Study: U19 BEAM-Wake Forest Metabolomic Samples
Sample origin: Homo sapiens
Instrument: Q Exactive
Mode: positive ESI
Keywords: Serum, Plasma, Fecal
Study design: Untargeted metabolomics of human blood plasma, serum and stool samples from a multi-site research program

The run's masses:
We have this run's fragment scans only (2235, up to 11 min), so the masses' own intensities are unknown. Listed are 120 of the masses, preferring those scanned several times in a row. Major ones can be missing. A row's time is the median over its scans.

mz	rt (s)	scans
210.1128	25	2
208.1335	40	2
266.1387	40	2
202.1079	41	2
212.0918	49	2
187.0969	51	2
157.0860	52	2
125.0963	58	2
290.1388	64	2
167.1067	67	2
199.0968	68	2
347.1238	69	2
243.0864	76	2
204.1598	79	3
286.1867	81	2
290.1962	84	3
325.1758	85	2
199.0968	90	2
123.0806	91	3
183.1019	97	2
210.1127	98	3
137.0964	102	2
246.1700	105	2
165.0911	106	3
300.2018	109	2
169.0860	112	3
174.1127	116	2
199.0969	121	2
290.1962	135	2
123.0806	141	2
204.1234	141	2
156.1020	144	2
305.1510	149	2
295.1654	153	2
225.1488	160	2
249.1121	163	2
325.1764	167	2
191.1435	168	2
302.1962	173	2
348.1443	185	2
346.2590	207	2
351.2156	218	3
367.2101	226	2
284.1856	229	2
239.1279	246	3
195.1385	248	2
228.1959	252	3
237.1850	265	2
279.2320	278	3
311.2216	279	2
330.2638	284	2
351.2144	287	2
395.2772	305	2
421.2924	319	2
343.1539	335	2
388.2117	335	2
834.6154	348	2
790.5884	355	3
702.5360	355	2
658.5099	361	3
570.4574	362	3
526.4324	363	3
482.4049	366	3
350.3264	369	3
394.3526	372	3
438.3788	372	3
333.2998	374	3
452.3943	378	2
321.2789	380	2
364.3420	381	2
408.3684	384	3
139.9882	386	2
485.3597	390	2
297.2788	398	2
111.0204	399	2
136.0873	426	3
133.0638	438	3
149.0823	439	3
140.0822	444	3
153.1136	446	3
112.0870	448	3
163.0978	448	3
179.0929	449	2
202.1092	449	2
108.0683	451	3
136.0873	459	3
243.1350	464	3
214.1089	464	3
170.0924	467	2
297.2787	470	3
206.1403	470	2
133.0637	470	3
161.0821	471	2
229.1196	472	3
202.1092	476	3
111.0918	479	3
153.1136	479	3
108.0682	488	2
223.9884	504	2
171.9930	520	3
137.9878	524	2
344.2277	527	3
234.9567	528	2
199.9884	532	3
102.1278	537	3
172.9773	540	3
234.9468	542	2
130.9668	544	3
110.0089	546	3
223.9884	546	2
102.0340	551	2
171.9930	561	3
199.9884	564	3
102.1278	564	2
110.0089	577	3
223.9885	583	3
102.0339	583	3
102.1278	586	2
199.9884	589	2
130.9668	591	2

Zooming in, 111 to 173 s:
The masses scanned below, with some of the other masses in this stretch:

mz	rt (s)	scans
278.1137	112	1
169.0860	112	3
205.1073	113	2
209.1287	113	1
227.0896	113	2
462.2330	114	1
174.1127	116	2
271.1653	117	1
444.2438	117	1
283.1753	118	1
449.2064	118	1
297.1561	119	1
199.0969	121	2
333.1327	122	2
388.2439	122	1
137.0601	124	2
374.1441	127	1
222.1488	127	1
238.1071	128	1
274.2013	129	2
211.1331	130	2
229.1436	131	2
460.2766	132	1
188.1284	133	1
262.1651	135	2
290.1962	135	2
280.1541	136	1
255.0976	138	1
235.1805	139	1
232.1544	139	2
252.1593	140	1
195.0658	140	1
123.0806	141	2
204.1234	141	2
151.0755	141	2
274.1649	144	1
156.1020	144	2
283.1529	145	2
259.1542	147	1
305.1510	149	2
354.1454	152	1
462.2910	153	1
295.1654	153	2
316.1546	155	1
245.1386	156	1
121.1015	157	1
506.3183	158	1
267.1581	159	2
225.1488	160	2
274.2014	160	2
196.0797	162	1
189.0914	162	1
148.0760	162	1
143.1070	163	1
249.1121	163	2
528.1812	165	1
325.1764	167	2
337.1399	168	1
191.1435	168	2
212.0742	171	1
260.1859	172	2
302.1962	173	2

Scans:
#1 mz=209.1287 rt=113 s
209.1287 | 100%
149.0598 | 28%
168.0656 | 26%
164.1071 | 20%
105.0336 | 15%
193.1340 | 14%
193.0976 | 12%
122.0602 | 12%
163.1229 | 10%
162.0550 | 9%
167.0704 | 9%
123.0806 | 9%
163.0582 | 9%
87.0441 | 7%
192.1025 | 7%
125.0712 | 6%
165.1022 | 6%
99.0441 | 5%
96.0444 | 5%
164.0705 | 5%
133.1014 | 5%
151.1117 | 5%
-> Tentative composition C11H17N2O2+. Estimated probability 0.79.
Peak assignments: 87.0441 C4H7O2+ | 96.0444 C5H6NO+ | 99.0441 C5H7O2+ | 105.0336 C7H5O+ | 122.0602 C7H8NO+ (C4H9NO lost) | 123.0806 C8H11O+ (C3H6N2O lost) | 125.0712 C6H9N2O+ (C5H8O lost) | 133.1014 C10H13+ (CH4N2O2 lost) | 149.0598 C9H9O2+ (C2H8N2 lost) | 151.1117 C10H15O+ (CH2N2O lost) | 163.1229 C10H15N2+ (CH2O2 lost) | 164.0705 C9H10NO2+ (C2H7N lost) | 164.1071 C10H14NO+ (CH3NO lost) | 165.1022 C9H13N2O+ (C2H4O lost) | 192.1025 C11H14NO2+ (NH3 lost) | 193.0976 C10H13N2O2+ (CH4 lost) | 209.1287 C11H17N2O2+ (precursor)

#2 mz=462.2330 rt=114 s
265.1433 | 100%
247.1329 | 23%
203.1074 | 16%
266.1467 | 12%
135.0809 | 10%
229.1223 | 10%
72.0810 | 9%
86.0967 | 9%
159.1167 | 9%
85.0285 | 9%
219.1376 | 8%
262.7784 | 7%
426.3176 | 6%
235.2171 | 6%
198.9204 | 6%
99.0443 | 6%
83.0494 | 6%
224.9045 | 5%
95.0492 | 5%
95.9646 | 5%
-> Ion C21H36NO10+, likely [M+NH4]+ of C21H32O10; structure open. Estimated probability 0.89. Class: Prenol lipids.
Ranked candidates for C21H32O10 [M+NH4]+: dihydrophaseic acid 4-O-glucoside, CC(C=CC1(O)C2(C)COC1(C)CC(OC1OC(CO)C(O)C(O)C1O)C2)=CC(=O)O, p=0.41 | CC1C2(OC3OC(CO)C(O)C(O)C3O)CC34CC(=O)OC3(CC(O)C4C)C1(C)CO2, p=0.11 | other, p=0.48
Peak assignments: 83.0494 C5H7O+ | 85.0285 C4H5O2+ | 95.0492 C6H7O+ | 99.0443 C5H7O2+ | 135.0809 C9H11O+ | 159.1167 C12H15+ | 203.1074 C13H15O2+ | 219.1376 C14H19O2+ | 229.1223 C15H17O2+ | 247.1329 C15H19O3+ | 265.1433 C15H21O4+

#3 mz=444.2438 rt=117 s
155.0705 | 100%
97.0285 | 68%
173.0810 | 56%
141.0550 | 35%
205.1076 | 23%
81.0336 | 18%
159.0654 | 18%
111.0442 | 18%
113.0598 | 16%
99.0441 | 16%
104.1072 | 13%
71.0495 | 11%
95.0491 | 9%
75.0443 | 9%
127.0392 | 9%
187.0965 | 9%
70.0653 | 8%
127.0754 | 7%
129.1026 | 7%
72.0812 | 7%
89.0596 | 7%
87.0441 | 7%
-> Ion C18H38NO11+, likely [M+NH4]+ of C18H34O11; structure open. Estimated probability 0.93. Class: Organooxygen compounds.
Ranked candidates for C18H34O11 [M+NH4]+: COCC1OC(OC2C(COC)OC(O)C(OC)C2OC)C(OC)C(OC)C1O, p=0.27 | COCC1OC(OC2C(CO)OC(O)C(OC)C2OC)C(OC)C(OC)C1OC, p=0.06 | other, p=0.67
Peak assignments: 71.0495 C4H7O+ | 75.0443 C3H7O2+ | 81.0336 C5H5O+ | 87.0441 C4H7O2+ | 89.0596 C4H9O2+ | 95.0491 C6H7O+ | 97.0285 C5H5O2+ | 99.0441 C5H7O2+ | 111.0442 C6H7O2+ | 113.0598 C6H9O2+ | 127.0392 C6H7O3+ | 127.0754 C7H11O2+ | 141.0550 C7H9O3+ | 155.0705 C8H11O3+ | 159.0654 C7H11O4+ | 173.0810 C8H13O4+ | 187.0965 C9H15O4+ | 205.1076 C9H17O5+

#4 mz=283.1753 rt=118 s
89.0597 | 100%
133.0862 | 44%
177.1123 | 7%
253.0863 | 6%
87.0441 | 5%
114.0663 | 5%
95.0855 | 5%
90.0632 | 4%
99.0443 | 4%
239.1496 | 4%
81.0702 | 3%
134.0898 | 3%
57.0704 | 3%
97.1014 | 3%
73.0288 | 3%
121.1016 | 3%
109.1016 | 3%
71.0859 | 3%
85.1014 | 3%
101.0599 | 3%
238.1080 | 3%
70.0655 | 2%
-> The ion is C12H27O7+. Estimated probability 1.00. Class: Organooxygen compounds.
Peak assignments: 87.0441 C4H7O2+ | 89.0597 C4H9O2+ | 95.0855 C7H11+ | 99.0443 C5H7O2+ | 133.0862 C6H13O3+ | 177.1123 C8H17O4+

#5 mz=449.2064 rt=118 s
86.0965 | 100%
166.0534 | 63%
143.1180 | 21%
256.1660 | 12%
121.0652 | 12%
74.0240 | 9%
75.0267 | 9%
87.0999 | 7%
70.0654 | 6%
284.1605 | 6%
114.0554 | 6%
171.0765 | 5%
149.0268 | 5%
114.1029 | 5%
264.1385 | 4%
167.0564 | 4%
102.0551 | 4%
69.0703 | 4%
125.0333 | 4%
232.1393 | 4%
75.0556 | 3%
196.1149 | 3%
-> Ion C18H33N4O7S+, likely [M+H]+ of C18H32N4O7S; structure open. Estimated probability 0.94. Class: Polypeptides.
Ranked candidates for C18H32N4O7S [M+H]+: CC(=O)NC(C)C(=O)NCC(=O)NC(CC(C)C)C(=O)NC(CCS(C)=O)C(=O)O (in silico), p=0.06 | CCC(C)C(NC(=O)CNC(=O)C(C)NC(C)=O)C(=O)NC(CCS(C)=O)C(=O)O (in silico), p=0.04 | other, p=0.90
Peak assignments: 70.0654 C4H8N+ | 74.0240 C2H4NO2+ | 75.0267 C3H7S+ | 86.0965 C5H12N+ | 114.0554 C5H8NO2+ | 114.1029 C5H12N3+ | 121.0652 C8H9O+ | 143.1180 C7H15N2O+ | 149.0268 C5H9O3S+ | 166.0534 C5H12NO3S+ | 171.0765 C7H11N2O3+ | 256.1660 C12H22N3O3+ | 264.1385 C10H22N3O3S+ | 284.1605 C13H22N3O4+

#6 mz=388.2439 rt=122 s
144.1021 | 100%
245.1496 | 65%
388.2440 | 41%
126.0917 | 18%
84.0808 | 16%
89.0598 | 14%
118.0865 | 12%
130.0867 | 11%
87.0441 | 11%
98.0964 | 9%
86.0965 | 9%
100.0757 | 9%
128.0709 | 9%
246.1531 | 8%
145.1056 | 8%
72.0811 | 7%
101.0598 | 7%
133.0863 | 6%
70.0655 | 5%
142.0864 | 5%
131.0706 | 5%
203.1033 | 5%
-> Formula candidates: C18H34N3O6+, score 0.47. Small ions: 144.1021 C7H14NO2+, 142.0864 C7H12NO2+, 133.0863 C6H13O3+, 131.0706 C6H11O3+, 130.0867 C6H12NO2+, 128.0709 C6H10NO2+, 126.0917 C7H12NO+, 118.0865 C5H12NO2+, 101.0598 C5H9O2+, 100.0757 C5H10NO+, 98.0964 C6H12N+, 89.0598 C4H9O2+, 87.0441 C4H7O2+, 86.0965 C5H12N+, 84.0808 C5H10N+, 72.0811 C4H10N+, 70.0655 C4H8N+.

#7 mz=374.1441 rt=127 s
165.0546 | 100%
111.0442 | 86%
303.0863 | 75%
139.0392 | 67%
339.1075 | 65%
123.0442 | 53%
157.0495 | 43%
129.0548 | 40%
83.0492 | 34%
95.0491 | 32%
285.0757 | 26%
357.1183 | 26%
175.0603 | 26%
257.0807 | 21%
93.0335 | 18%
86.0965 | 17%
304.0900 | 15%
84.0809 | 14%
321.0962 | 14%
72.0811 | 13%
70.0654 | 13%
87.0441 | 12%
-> The ion is C16H24NO9+. Estimated probability 1.00. Class: Organooxygen compounds.
Peak assignments: 83.0492 C5H7O+ | 87.0441 C4H7O2+ | 93.0335 C6H5O+ | 95.0491 C6H7O+ | 111.0442 C6H7O2+ | 123.0442 C7H7O2+ | 129.0548 C6H9O3+ | 139.0392 C7H7O3+ | 157.0495 C7H9O4+ | 165.0546 C9H9O3+ | 175.0603 C7H11O5+ | 257.0807 C15H13O4+ | 285.0757 C16H13O5+ | 303.0863 C16H15O6+ | 339.1075 C16H19O8+ (H2O + NH3 lost) | 357.1183 C16H21O9+ (NH3 lost)

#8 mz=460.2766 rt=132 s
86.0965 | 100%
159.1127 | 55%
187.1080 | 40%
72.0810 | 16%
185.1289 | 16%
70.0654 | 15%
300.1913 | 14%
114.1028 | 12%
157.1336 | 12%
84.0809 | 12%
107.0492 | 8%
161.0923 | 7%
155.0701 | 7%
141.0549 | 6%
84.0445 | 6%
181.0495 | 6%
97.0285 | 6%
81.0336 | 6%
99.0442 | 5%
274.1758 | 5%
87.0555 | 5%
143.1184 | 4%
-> Ion C20H38N5O7+, likely [M+H]+ of C20H37N5O7; structure open. Estimated probability 0.92. Class: Carboxylic acids and derivatives.
Ranked candidates for C20H37N5O7 [M+H]+: CCC(C)C(NC(=O)C(NC(=O)C(N)CO)C(C)C)C(=O)NC(C)C(=O)NC(C)C(=O)O (in silico), p=0.11 | other, p=0.89
Peak assignments: 70.0654 C4H8N+ | 72.0810 C4H10N+ | 81.0336 C5H5O+ | 84.0445 C4H6NO+ | 84.0809 C5H10N+ | 86.0965 C5H12N+ | 87.0555 C3H7N2O+ | 97.0285 C5H5O2+ | 99.0442 C5H7O2+ | 107.0492 C7H7O+ | 114.1028 C5H12N3+ | 141.0549 C7H9O3+ | 143.1184 C7H15N2O+ | 155.0701 C8H11O3+ | 157.1336 C8H17N2O+ | 159.1127 C7H15N2O2+ | 161.0923 C6H13N2O3+ | 181.0495 C9H9O4+ | 185.1289 C9H17N2O2+ | 187.1080 C8H15N2O3+ | 274.1758 C12H24N3O4+ | 300.1913 C14H26N3O4+

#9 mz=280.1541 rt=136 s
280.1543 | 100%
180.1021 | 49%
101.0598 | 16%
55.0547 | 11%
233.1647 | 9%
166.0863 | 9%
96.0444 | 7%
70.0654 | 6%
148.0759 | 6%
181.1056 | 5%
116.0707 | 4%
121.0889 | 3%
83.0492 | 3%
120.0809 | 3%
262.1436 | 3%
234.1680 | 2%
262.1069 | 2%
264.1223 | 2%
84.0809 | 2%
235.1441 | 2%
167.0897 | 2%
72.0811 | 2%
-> Tentative composition C15H22NO4+. Estimated probability 0.74.
Peak assignments: 55.0547 C4H7+ | 70.0654 C4H8N+ | 72.0811 C4H10N+ | 83.0492 C5H7O+ | 84.0809 C5H10N+ | 96.0444 C5H6NO+ | 101.0598 C5H9O2+ | 116.0707 C5H10NO2+ | 120.0809 C8H10N+ | 148.0759 C9H10NO+ | 166.0863 C9H12NO2+ | 180.1021 C10H14NO2+ | 262.1436 C15H20NO3+ (H2O lost) | 280.1543 C15H22NO4+ (precursor)

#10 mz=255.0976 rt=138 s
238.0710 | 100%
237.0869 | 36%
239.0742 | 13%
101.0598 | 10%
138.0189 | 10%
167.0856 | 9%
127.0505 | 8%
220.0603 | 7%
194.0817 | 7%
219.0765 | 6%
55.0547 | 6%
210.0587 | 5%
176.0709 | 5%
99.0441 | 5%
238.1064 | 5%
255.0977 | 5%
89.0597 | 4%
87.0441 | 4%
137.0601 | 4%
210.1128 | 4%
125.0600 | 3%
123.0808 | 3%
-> The ion is C11H15N2O5+. Estimated probability 1.00.
Peak assignments: 55.0547 C4H7+ | 87.0441 C4H7O2+ | 89.0597 C4H9O2+ | 99.0441 C5H7O2+ | 101.0598 C5H9O2+ | 127.0505 C5H7N2O2+ | 138.0189 C6H4NO3+ | 176.0709 C10H10NO2+ (CH5NO3 lost) | 194.0817 C10H12NO3+ (CH3NO2 lost) | 219.0765 C11H11N2O3+ (2 H2O lost) | 220.0603 C11H10NO4+ (H2O + NH3 lost) | 237.0869 C11H13N2O4+ (H2O lost) | 238.0710 C11H12NO5+ (NH3 lost) | 255.0977 C11H15N2O5+ (precursor)

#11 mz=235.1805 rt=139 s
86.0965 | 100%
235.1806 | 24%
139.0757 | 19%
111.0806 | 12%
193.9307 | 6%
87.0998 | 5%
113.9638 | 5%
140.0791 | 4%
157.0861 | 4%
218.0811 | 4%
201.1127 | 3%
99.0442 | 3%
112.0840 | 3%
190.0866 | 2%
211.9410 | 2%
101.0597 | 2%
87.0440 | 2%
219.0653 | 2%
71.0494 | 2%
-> Ion C14H23N2O+, likely [M+H]+ of C14H22N2O; structure open. Estimated probability 0.90.
Peak assignments: 86.0965 C5H12N+ | 111.0806 C7H11O+ | 235.1806 C14H23N2O+ (precursor)

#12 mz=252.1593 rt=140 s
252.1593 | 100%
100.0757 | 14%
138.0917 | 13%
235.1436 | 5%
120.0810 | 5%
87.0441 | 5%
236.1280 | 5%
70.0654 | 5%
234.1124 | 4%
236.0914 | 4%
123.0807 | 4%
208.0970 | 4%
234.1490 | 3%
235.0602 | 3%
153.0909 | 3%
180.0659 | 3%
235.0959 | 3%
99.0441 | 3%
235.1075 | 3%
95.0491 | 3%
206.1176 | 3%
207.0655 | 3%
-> The ion is C14H22NO3+. Estimated probability 0.98.
Peak assignments: 70.0654 C4H8N+ | 87.0441 C4H7O2+ | 95.0491 C6H7O+ | 99.0441 C5H7O2+ | 100.0757 C5H10NO+ | 120.0810 C8H10N+ | 123.0807 C8H11O+ | 138.0917 C8H12NO+ | 153.0909 C9H13O2+ (C5H9NO lost) | 180.0659 C9H10NO3+ (C5H12 lost) | 206.1176 C12H16NO2+ (C2H6O lost) | 208.0970 C11H14NO3+ (C3H8 lost) | 234.1490 C14H20NO2+ (H2O lost) | 236.1280 C13H18NO3+ (CH4 lost) | 252.1593 C14H22NO3+ (precursor)

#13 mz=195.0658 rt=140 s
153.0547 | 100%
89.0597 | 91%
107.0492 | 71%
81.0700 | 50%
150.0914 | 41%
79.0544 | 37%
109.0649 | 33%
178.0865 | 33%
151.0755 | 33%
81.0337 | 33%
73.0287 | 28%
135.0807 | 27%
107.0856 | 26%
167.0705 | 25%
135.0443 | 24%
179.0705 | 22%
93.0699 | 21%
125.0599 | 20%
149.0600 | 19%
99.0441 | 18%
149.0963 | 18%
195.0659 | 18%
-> Losses from the precursor: CO to 167.0705, C2H2O to 153.0547, CO2 to 151.0755, C3H2O3 to 109.0649. Small ions: 167.0705 C9H11O3+, 153.0547 C8H9O3+, 135.0807 C9H11O+, 125.0599 C7H9O2+, 109.0649 C7H9O+, 107.0856 C8H11+, 107.0492 C7H7O+, 99.0441 C5H7O2+, 93.0699 C7H9+, 89.0597 C4H9O2+, 81.0700 C6H9+, 81.0337 C5H5O+, 79.0544 C6H7+, 73.0287 C3H5O2+.

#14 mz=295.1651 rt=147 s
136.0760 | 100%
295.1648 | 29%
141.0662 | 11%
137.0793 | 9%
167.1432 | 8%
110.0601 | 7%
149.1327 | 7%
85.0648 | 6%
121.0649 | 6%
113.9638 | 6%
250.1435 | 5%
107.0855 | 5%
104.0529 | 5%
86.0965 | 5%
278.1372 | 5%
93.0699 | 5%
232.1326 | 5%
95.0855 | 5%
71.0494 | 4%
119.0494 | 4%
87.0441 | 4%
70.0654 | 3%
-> [M+H]+ of C15H22N2O4; probably H-Tyr-Ile-OH, CCC(C)C(NC(=O)C(N)Cc1ccc(O)cc1)C(=O)O or a near isomer. Estimated probability 0.74. Class: Carboxylic acids and derivatives.
Ranked candidates for C15H22N2O4 [M+H]+: H-Tyr-Ile-OH, CCC(C)C(NC(=O)C(N)Cc1ccc(O)cc1)C(=O)O, p=0.16 | H-Tyr-Leu-OH, CC(C)CC(NC(=O)C(N)Cc1ccc(O)cc1)C(=O)O, p=0.09 | other, p=0.75
Peak assignments: 71.0494 C4H7O+ | 85.0648 C5H9O+ | 86.0965 C5H12N+ | 93.0699 C7H9+ | 95.0855 C7H11+ | 107.0855 C8H11+ | 110.0601 C6H8NO+ | 119.0494 C8H7O+ | 121.0649 C8H9O+ | 136.0760 C8H10NO+ | 141.0662 C6H9N2O2+ | 149.1327 C11H17+ | 167.1432 C11H19O+ | 232.1326 C14H18NO2+ (CH5NO2 lost) | 250.1435 C14H20NO3+ (CH3NO lost) | 295.1648 C15H23N2O4+ (precursor)

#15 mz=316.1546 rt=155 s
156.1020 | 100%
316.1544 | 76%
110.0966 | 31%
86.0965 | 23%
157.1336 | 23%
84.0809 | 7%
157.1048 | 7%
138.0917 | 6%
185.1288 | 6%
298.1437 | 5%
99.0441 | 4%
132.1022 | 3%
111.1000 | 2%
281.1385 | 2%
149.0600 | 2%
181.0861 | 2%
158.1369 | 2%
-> Tentative composition C18H22NO4+. This ion alone may not settle the call. Estimated probability 0.56.
Peak assignments: 84.0809 C5H10N+ | 86.0965 C5H12N+ | 110.0966 C7H12N+ | 138.0917 C8H12NO+ | 156.1020 C8H14NO2+ | 298.1437 C18H20NO3+ (H2O lost) | 316.1544 C18H22NO4+ (precursor)

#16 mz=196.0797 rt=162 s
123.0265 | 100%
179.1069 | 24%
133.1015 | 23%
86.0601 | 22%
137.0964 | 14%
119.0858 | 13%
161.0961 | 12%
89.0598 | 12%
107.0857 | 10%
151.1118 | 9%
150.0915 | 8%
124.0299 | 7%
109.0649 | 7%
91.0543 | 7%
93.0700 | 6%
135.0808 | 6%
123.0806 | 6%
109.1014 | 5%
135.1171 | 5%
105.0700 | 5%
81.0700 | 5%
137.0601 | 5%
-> Formula candidates: C10H14NOS+, score 0.24. Small ions: 150.0915 C9H12NO+, 137.0964 C9H13O+, 135.0808 C9H11O+, 133.1015 C10H13+, 123.0806 C8H11O+, 119.0858 C9H11+, 109.1014 C8H13+, 109.0649 C7H9O+, 107.0857 C8H11+, 105.0700 C8H9+, 93.0700 C7H9+, 91.0543 C7H7+, 89.0598 C4H9O2+, 86.0601 C4H8NO+, 81.0700 C6H9+.

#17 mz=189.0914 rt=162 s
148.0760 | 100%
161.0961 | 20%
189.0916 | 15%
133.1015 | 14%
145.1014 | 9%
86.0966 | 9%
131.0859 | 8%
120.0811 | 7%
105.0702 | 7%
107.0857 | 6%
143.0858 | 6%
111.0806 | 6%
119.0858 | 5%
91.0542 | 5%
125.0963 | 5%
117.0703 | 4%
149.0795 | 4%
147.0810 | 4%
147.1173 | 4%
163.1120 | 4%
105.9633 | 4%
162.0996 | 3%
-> Tentative composition C12H13O2+. This ion alone may not settle the call. Some main peaks are unassigned, so the spectrum may be mixed.

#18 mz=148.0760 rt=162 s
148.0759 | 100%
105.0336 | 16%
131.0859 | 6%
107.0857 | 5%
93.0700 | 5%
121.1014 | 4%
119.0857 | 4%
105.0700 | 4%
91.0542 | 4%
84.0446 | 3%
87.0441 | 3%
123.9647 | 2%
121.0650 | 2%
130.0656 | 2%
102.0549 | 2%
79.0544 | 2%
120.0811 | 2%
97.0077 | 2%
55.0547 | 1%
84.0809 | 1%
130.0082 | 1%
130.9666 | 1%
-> The ion is C9H10NO+. Estimated probability 0.95.
Peak assignments: 55.0547 C4H7+ (C5H3NO lost) | 79.0544 C6H7+ (C3H3NO lost) | 84.0446 C4H6NO+ (C5H4 lost) | 91.0542 C7H7+ (C2H3NO lost) | 93.0700 C7H9+ (C2HNO lost) | 105.0336 C7H5O+ (C2H5N lost) | 105.0700 C8H9+ (HNCO lost) | 120.0811 C8H10N+ (CO lost) | 121.0650 C8H9O+ (HCN lost) | 130.0656 C9H8N+ (H2O lost) | 148.0759 C9H10NO+ (precursor)

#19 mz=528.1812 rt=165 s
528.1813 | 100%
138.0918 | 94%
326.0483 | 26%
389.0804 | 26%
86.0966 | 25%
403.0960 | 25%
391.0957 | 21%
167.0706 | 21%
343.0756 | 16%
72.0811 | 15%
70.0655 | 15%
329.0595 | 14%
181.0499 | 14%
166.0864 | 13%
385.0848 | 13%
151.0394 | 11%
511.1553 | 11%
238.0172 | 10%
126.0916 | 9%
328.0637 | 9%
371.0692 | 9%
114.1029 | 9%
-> Formula candidates: C26H30N3O7S+, score 0.14. Losses from the precursor: NH3 to 511.1553. Small ions: 167.0706 C9H11O3+, 166.0864 C9H12NO2+, 138.0918 C8H12NO+, 126.0916 C7H12NO+, 114.1029 C5H12N3+, 86.0966 C5H12N+, 72.0811 C4H10N+, 70.0655 C4H8N+.

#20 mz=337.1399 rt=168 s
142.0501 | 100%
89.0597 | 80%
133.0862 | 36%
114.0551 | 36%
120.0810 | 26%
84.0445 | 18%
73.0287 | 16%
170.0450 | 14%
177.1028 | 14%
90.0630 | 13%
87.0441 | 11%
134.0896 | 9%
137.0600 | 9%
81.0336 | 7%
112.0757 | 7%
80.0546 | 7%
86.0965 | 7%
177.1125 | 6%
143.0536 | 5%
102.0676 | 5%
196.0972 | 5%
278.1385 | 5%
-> Formula candidates: C16H21N2O6+, score 0.70. If right, neutral C16H20N2O6, [M+H]+. If C16H21N2O6+: peaks explained: 278.1385 C15H20NO4+, 196.0972 C10H14NO3+, 177.1125 C8H17O4+, 177.1028 C10H13N2O+, 170.0450 C7H8NO4+, 142.0501 C6H8NO3+, 137.0600 C8H9O2+, 133.0862 C6H13O3+, 120.0810 C8H10N+, 114.0551 C5H8NO2+, 112.0757 C6H10NO+, 89.0597 C4H9O2+, 87.0441 C4H7O2+, 86.0965 C5H12N+, 84.0445 C4H6NO+, 81.0336 C5H5O+, 73.0287 C3H5O2+.

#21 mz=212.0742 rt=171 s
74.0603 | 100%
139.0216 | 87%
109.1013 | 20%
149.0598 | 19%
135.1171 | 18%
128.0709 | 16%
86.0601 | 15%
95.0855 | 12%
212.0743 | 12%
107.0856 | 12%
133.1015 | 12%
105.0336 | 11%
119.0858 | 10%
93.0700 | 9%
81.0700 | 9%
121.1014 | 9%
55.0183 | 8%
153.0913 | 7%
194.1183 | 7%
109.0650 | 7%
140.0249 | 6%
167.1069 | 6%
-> Tentative composition C10H14NO2S+. Estimated probability 0.59.
Peak assignments: 55.0183 C3H3O+ | 74.0603 C3H8NO+ | 81.0700 C6H9+ | 86.0601 C4H8NO+ | 93.0700 C7H9+ | 95.0855 C7H11+ | 105.0336 C7H5O+ | 107.0856 C8H11+ | 109.0650 C7H9O+ | 109.1013 C8H13+ | 119.0858 C9H11+ (CH3NO2S lost) | 121.1014 C9H13+ (CHNO2S lost) | 128.0709 C6H10NO2+ (C4H4S lost) | 133.1015 C10H13+ (HNO2S lost) | 139.0216 C7H7OS+ (C3H7NO lost) | 149.0598 C9H9O2+ (CH5NS lost) | 153.0913 C9H13O2+ (CHNS lost) | 212.0743 C10H14NO2S+ (precursor)

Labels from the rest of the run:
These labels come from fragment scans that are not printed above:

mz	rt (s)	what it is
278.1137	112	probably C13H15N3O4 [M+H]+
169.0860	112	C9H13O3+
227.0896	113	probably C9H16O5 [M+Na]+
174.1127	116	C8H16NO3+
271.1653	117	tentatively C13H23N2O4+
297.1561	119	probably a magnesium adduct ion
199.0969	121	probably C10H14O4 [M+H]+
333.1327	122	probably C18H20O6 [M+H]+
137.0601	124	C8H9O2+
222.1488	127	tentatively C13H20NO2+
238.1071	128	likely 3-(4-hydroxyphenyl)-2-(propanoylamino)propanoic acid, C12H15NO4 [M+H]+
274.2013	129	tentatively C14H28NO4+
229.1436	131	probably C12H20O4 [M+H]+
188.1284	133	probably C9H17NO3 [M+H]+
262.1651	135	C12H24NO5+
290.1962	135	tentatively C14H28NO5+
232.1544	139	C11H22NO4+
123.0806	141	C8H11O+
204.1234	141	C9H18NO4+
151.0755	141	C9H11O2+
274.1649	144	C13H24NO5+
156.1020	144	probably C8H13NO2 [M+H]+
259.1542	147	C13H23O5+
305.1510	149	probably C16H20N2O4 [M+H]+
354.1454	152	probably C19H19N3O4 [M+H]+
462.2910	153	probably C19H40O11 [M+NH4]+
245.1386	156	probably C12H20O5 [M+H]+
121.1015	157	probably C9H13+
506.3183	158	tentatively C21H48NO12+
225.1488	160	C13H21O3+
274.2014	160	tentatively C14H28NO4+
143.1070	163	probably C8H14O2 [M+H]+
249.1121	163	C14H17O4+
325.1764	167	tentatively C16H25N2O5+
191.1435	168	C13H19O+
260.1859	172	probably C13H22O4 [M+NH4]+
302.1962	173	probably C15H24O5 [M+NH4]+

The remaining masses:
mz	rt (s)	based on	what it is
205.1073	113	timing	probably [M+H]+ of the molecule that gives 227.0896 (C9H16O5)
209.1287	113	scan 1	tentatively C11H17N2O2+
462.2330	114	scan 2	probably C21H32O10 [M+NH4]+
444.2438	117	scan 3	probably C18H34O11 [M+NH4]+
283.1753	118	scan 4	C12H27O7+
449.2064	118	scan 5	probably C18H32N4O7S [M+H]+
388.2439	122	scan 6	unassigned
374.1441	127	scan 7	C16H24NO9+
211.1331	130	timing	probably [M+H-H2O]+ of the molecule that gives 229.1436 (C12H20O4)
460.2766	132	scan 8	probably C20H37N5O7 [M+H]+
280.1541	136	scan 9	tentatively C15H22NO4+
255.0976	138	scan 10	C11H15N2O5+
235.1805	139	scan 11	probably C14H22N2O [M+H]+
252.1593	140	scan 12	C14H22NO3+
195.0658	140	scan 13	unassigned
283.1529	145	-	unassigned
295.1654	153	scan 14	likely H-Tyr-Ile-OH or an isomer, C15H22N2O4 [M+H]+
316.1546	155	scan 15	tentatively C18H22NO4+
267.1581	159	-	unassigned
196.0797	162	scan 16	unassigned
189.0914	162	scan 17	tentatively C12H13O2+ (the spectrum may be mixed)
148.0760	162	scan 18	C9H10NO+
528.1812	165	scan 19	unassigned
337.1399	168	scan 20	unassigned
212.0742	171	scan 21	tentatively C10H14NO2S+

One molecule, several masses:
- At 113 s, 2 masses probably come from one molecule, C9H16O5: 227.0896 [M+Na]+ and 205.1073 [M+H]+.
- At 131 s, 2 masses probably come from one molecule, C12H20O4: 229.1436 [M+H]+ and 211.1331 [M+H-H2O]+.